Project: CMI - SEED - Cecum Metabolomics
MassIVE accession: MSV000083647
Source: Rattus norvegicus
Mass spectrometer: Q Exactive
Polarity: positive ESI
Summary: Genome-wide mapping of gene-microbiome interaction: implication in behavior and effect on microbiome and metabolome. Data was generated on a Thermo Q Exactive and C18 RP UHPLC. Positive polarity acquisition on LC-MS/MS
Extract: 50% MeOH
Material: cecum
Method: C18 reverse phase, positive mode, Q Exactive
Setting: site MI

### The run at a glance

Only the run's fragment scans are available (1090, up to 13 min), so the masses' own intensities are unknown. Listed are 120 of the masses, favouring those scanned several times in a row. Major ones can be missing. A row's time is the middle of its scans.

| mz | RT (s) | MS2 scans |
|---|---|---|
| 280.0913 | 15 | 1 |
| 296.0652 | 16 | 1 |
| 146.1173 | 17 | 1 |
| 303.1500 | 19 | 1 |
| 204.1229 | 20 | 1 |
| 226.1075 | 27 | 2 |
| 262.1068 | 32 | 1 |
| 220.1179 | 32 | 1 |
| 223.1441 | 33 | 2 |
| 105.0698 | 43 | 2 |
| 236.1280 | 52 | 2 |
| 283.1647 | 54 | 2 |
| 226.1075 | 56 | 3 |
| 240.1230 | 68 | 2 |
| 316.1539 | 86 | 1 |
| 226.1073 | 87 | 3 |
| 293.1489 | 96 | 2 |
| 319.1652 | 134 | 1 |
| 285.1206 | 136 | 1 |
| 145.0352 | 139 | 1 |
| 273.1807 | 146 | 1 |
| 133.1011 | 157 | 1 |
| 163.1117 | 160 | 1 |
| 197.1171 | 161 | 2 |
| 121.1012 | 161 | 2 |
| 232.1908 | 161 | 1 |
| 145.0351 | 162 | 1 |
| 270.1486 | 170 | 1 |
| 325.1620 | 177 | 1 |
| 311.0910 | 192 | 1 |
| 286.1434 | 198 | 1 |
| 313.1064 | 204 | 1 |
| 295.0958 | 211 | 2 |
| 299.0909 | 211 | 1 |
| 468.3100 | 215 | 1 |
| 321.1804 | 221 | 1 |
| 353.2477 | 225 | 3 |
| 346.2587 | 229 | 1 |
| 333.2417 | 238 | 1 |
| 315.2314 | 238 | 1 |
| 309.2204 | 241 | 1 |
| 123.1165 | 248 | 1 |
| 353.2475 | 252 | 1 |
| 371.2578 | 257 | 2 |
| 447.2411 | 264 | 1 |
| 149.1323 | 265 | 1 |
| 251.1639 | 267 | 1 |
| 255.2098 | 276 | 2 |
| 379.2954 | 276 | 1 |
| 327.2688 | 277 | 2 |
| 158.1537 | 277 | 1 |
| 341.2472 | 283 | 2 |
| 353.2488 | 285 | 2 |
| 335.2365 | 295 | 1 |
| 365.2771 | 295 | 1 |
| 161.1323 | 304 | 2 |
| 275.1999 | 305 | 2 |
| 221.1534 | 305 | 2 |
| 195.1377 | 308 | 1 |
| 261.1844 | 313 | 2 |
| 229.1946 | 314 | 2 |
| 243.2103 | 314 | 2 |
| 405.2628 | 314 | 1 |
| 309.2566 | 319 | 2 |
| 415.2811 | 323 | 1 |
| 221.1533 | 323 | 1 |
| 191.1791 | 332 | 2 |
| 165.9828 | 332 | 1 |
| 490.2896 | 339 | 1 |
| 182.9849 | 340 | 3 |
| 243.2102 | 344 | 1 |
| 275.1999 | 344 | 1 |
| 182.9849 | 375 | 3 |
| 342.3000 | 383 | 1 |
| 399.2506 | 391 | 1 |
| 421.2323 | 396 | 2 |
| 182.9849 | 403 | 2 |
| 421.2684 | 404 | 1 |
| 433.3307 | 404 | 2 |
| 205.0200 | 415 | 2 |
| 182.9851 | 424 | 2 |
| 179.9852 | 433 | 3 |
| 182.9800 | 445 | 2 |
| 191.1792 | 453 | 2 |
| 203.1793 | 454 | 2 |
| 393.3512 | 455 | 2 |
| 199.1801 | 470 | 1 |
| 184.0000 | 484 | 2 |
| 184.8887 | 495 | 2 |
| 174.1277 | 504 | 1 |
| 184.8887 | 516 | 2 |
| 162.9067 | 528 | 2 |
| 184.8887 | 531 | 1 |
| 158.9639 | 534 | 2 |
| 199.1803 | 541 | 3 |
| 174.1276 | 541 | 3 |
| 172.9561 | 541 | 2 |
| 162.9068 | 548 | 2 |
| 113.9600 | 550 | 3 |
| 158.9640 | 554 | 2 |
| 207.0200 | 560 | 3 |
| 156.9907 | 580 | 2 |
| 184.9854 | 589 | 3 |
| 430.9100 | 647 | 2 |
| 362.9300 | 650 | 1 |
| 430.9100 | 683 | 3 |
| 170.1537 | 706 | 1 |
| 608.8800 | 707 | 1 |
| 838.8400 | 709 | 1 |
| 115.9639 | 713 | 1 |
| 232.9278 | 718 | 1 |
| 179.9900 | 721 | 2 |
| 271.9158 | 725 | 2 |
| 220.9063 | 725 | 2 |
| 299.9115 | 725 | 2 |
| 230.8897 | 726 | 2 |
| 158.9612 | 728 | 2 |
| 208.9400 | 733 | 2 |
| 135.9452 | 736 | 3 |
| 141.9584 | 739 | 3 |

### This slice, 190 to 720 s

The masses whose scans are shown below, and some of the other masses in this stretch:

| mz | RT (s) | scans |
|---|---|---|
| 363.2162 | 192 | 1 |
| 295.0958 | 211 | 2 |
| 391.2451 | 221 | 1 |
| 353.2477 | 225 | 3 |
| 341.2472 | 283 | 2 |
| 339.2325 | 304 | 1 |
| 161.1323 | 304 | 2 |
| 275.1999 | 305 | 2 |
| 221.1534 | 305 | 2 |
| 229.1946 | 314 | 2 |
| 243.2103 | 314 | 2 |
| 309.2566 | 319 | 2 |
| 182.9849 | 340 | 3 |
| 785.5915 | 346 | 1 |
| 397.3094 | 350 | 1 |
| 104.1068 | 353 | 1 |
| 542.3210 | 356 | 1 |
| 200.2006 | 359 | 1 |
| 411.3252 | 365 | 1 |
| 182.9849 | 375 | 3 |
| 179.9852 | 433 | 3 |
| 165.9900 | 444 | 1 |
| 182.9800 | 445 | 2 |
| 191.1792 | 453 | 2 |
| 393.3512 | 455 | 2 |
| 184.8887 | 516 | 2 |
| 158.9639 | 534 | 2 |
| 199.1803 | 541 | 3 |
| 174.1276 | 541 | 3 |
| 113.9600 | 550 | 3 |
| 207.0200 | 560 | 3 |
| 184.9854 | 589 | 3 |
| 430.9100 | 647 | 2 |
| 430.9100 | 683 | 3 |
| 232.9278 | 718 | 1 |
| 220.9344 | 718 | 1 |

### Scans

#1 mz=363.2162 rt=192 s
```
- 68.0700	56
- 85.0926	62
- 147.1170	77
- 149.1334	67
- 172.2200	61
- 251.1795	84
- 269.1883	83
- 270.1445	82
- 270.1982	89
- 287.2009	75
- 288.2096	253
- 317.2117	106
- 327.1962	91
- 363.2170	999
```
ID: Composition C21H31O5+; not identified further.

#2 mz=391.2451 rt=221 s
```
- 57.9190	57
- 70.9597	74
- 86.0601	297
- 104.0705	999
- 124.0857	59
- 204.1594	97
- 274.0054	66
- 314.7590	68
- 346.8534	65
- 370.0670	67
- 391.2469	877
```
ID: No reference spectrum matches. No confident formula. Low-mass fragments fit 104.0705 C4H10NO2+, 86.0601 C4H8NO+.

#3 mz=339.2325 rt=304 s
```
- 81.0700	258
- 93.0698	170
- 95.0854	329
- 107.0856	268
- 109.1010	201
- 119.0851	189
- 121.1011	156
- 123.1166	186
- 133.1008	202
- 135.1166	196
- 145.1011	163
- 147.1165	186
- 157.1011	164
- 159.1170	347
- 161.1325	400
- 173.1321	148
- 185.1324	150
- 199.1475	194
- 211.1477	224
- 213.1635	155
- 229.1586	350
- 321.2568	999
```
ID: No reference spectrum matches. No confident formula. Low-mass fragments fit 173.1321 C13H17+, 161.1325 C12H17+, 159.1170 C12H15+, 157.1011 C12H13+, 147.1165 C11H15+, 145.1011 C11H13+, 135.1166 C10H15+, 133.1008 C10H13+, 123.1166 C9H15+, 121.1011 C9H13+, 119.0851 C9H11+, 109.1010 C8H13+, 107.0856 C8H11+, 95.0854 C7H11+, 93.0698 C7H9+, 81.0700 C6H9+.

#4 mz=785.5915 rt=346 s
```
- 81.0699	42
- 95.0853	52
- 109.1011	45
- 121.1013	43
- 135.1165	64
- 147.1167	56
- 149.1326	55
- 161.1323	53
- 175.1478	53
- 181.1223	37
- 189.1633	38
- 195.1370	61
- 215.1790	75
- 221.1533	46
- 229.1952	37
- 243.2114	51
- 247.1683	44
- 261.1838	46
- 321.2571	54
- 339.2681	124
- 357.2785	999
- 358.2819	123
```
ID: Composition C48H81O8+; not identified further. (p = 1.00). Class: Steroids and steroid derivatives.
Fragment ions:
357.2785: C24H37O2+
339.2681: C24H35O+
321.2571: C24H33+
261.1838: C17H25O2+
247.1683: C16H23O2+
243.2114: C18H27+
221.1533: C14H21O2+
215.1790: C16H23+
195.1370: C12H19O2+
175.1478: C13H19+
161.1323: C12H17+
149.1326: C11H17+
147.1167: C11H15+
135.1165: C10H15+
121.1013: C9H13+
109.1011: C8H13+
95.0853: C7H11+
81.0699: C6H9+

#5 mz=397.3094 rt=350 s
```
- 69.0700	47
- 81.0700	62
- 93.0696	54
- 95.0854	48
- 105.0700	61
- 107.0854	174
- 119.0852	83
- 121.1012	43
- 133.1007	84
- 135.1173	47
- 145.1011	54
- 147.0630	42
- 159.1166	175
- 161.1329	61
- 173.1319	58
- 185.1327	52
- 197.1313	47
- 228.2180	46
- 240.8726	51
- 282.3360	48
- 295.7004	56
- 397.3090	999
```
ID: Composition C27H41O2+; not identified further. (p = 0.92). Class: Steroids and steroid derivatives.
Possible structures for C27H42O3 [M+H-H2O]+ (probability):
delta7-Dafachronic acid, CC(CCCC(C)C1CCC2C3=CCC4CC(=O)CCC4(C)C3CCC21C)C(=O)O 0.07
CC(CCC(=O)C(C)(C)O)C1CCC2C3=CC=C4CC(O)CCC4(C)C3CCC21C 0.06
CC(CO)CCC(=O)C(C)C1=CCC2C3CC=C4CC(O)CCC4(C)C3CCC12C 0.05
CC(CCC=O)C1CCC2(C)C3CC=C4C(CCC(O)C4(C)C)C3(C)C(=O)CC12C 0.05
none of these 0.77
Fragment ions:
397.3090: precursor
185.1327: C14H17+
173.1319: C13H17+
161.1329: C12H17+
159.1166: C12H15+
145.1011: C11H13+
135.1173: C10H15+
133.1007: C10H13+
121.1012: C9H13+
119.0852: C9H11+
107.0854: C8H11+
105.0700: C8H9+
95.0854: C7H11+
93.0696: C7H9+
81.0700: C6H9+
69.0700: C5H9+

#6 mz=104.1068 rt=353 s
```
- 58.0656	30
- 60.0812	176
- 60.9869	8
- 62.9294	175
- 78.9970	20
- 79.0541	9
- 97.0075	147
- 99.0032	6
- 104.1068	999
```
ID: C5H14NO, seen as [M]+; assigned to Choline, C[N+](C)(C)CCO.

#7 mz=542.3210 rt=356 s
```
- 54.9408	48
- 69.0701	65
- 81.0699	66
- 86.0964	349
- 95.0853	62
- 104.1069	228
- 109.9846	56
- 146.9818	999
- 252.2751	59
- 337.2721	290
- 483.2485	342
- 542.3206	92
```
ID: Likely formula C26H50NO7P ([M+Na]+, ion C26H50NNaO7P+). (p = 0.96). Class: Glycerophospholipids.
Fragment ions:
542.3206: precursor
483.2485: C23H41NaO7P+ loss of C3H9N
146.9818: C2H5NaO4P+
109.9846: C2HNNaO3+
104.1069: C5H14NO+
95.0853: C7H11+
86.0964: C5H12N+
81.0699: C6H9+
69.0701: C5H9+

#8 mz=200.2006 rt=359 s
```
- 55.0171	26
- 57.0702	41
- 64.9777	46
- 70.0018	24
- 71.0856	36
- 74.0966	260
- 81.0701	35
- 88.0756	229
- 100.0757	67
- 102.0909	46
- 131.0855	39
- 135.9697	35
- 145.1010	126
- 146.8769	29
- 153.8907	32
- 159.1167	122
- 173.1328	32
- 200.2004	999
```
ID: Likely formula C12H25NO ([M+H]+, ion C12H26NO+). (p = 0.95).
Possible structures for C12H25NO [M+H]+ (probability):
N,N-diethyloctanamide, CCCCCCCC(=O)N(CC)CC 0.22
Dodecanamide, CCCCCCCCCCCC(N)=O 0.16
none of these 0.62
Fragment ions:
200.2004: precursor
102.0909: C5H12NO+ loss of C7H14
100.0757: C5H10NO+ loss of C7H16
88.0756: C4H10NO+ loss of C8H16
81.0701: C6H9+
74.0966: C4H12N+ loss of C8H14O
71.0856: C5H11+ loss of C7H15NO
57.0702: C4H9+ loss of C8H17NO
55.0171: C3H3O+

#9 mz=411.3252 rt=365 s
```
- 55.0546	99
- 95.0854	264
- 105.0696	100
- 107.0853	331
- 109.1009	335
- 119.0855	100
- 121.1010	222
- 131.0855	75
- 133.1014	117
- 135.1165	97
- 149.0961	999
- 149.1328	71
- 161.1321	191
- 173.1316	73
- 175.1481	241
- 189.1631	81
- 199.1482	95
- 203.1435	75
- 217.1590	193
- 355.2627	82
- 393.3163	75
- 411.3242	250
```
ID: Composition C28H43O2+; not identified further. (p = 0.99).
Fragment ions:
411.3242: precursor
393.3163: C28H41O+ loss of H2O
355.2627: C24H35O2+ loss of C4H8
217.1590: C15H21O+ loss of C13H22O
203.1435: C14H19O+
199.1482: C15H19+
189.1631: C14H21+
175.1481: C13H19+
173.1316: C13H17+
161.1321: C12H17+
149.1328: C11H17+
149.0961: C10H13O+
135.1165: C10H15+
133.1014: C10H13+
131.0855: C10H11+
121.1010: C9H13+
119.0855: C9H11+
109.1009: C8H13+
107.0853: C8H11+
105.0696: C8H9+
95.0854: C7H11+
55.0546: C4H7+

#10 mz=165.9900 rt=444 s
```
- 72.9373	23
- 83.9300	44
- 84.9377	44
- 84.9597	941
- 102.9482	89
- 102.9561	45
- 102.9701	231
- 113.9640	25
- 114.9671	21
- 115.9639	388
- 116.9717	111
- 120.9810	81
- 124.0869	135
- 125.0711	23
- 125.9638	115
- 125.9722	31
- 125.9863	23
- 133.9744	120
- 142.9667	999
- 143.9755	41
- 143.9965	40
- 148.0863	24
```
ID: Reads as inorganic or metal-containing ion. (p = 0.80)

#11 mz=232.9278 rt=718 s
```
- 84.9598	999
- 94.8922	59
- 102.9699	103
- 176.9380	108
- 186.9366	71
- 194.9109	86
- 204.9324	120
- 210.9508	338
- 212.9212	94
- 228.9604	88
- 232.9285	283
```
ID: Reads as inorganic or metal-containing ion. (p = 0.80)

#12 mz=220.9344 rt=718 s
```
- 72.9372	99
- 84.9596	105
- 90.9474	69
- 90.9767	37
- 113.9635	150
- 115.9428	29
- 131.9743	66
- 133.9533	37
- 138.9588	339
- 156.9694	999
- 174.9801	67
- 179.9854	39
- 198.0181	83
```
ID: Reads as inorganic or metal-containing ion. (p = 0.80)

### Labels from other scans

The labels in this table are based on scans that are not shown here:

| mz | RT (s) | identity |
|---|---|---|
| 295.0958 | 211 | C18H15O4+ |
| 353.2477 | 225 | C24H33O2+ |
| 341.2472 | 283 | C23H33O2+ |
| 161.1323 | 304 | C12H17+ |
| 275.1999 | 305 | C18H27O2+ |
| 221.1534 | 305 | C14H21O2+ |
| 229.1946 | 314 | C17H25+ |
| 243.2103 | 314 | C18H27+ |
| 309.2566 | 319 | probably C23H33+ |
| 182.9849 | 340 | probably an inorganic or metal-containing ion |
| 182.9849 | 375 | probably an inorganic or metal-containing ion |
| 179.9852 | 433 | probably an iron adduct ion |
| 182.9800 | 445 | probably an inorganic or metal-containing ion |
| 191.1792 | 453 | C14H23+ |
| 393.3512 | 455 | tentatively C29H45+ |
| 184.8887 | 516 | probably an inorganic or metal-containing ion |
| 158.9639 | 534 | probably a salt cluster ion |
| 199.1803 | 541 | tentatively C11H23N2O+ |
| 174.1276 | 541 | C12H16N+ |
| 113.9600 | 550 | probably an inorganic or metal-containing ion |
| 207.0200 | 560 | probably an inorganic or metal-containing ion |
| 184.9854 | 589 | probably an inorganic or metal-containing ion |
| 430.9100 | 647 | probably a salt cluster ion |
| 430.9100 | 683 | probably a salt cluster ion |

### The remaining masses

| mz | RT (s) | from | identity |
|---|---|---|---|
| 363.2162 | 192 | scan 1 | probably C21H31O5+ |
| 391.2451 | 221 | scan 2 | no label |
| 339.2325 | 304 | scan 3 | no label |
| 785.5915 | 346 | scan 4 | C48H81O8+ |
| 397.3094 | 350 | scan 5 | C27H41O2+ |
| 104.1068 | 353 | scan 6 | likely Choline, C5H14NO [M]+ |
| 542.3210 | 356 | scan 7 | probably C26H50NO7P [M+Na]+ |
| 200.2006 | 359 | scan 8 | probably C12H25NO [M+H]+ |
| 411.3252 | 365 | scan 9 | C28H43O2+ |
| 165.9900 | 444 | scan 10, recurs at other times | probably an inorganic or metal-containing ion (perhaps background, or a peak's tail) |
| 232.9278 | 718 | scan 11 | probably an inorganic or metal-containing ion |
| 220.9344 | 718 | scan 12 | probably an inorganic or metal-containing ion |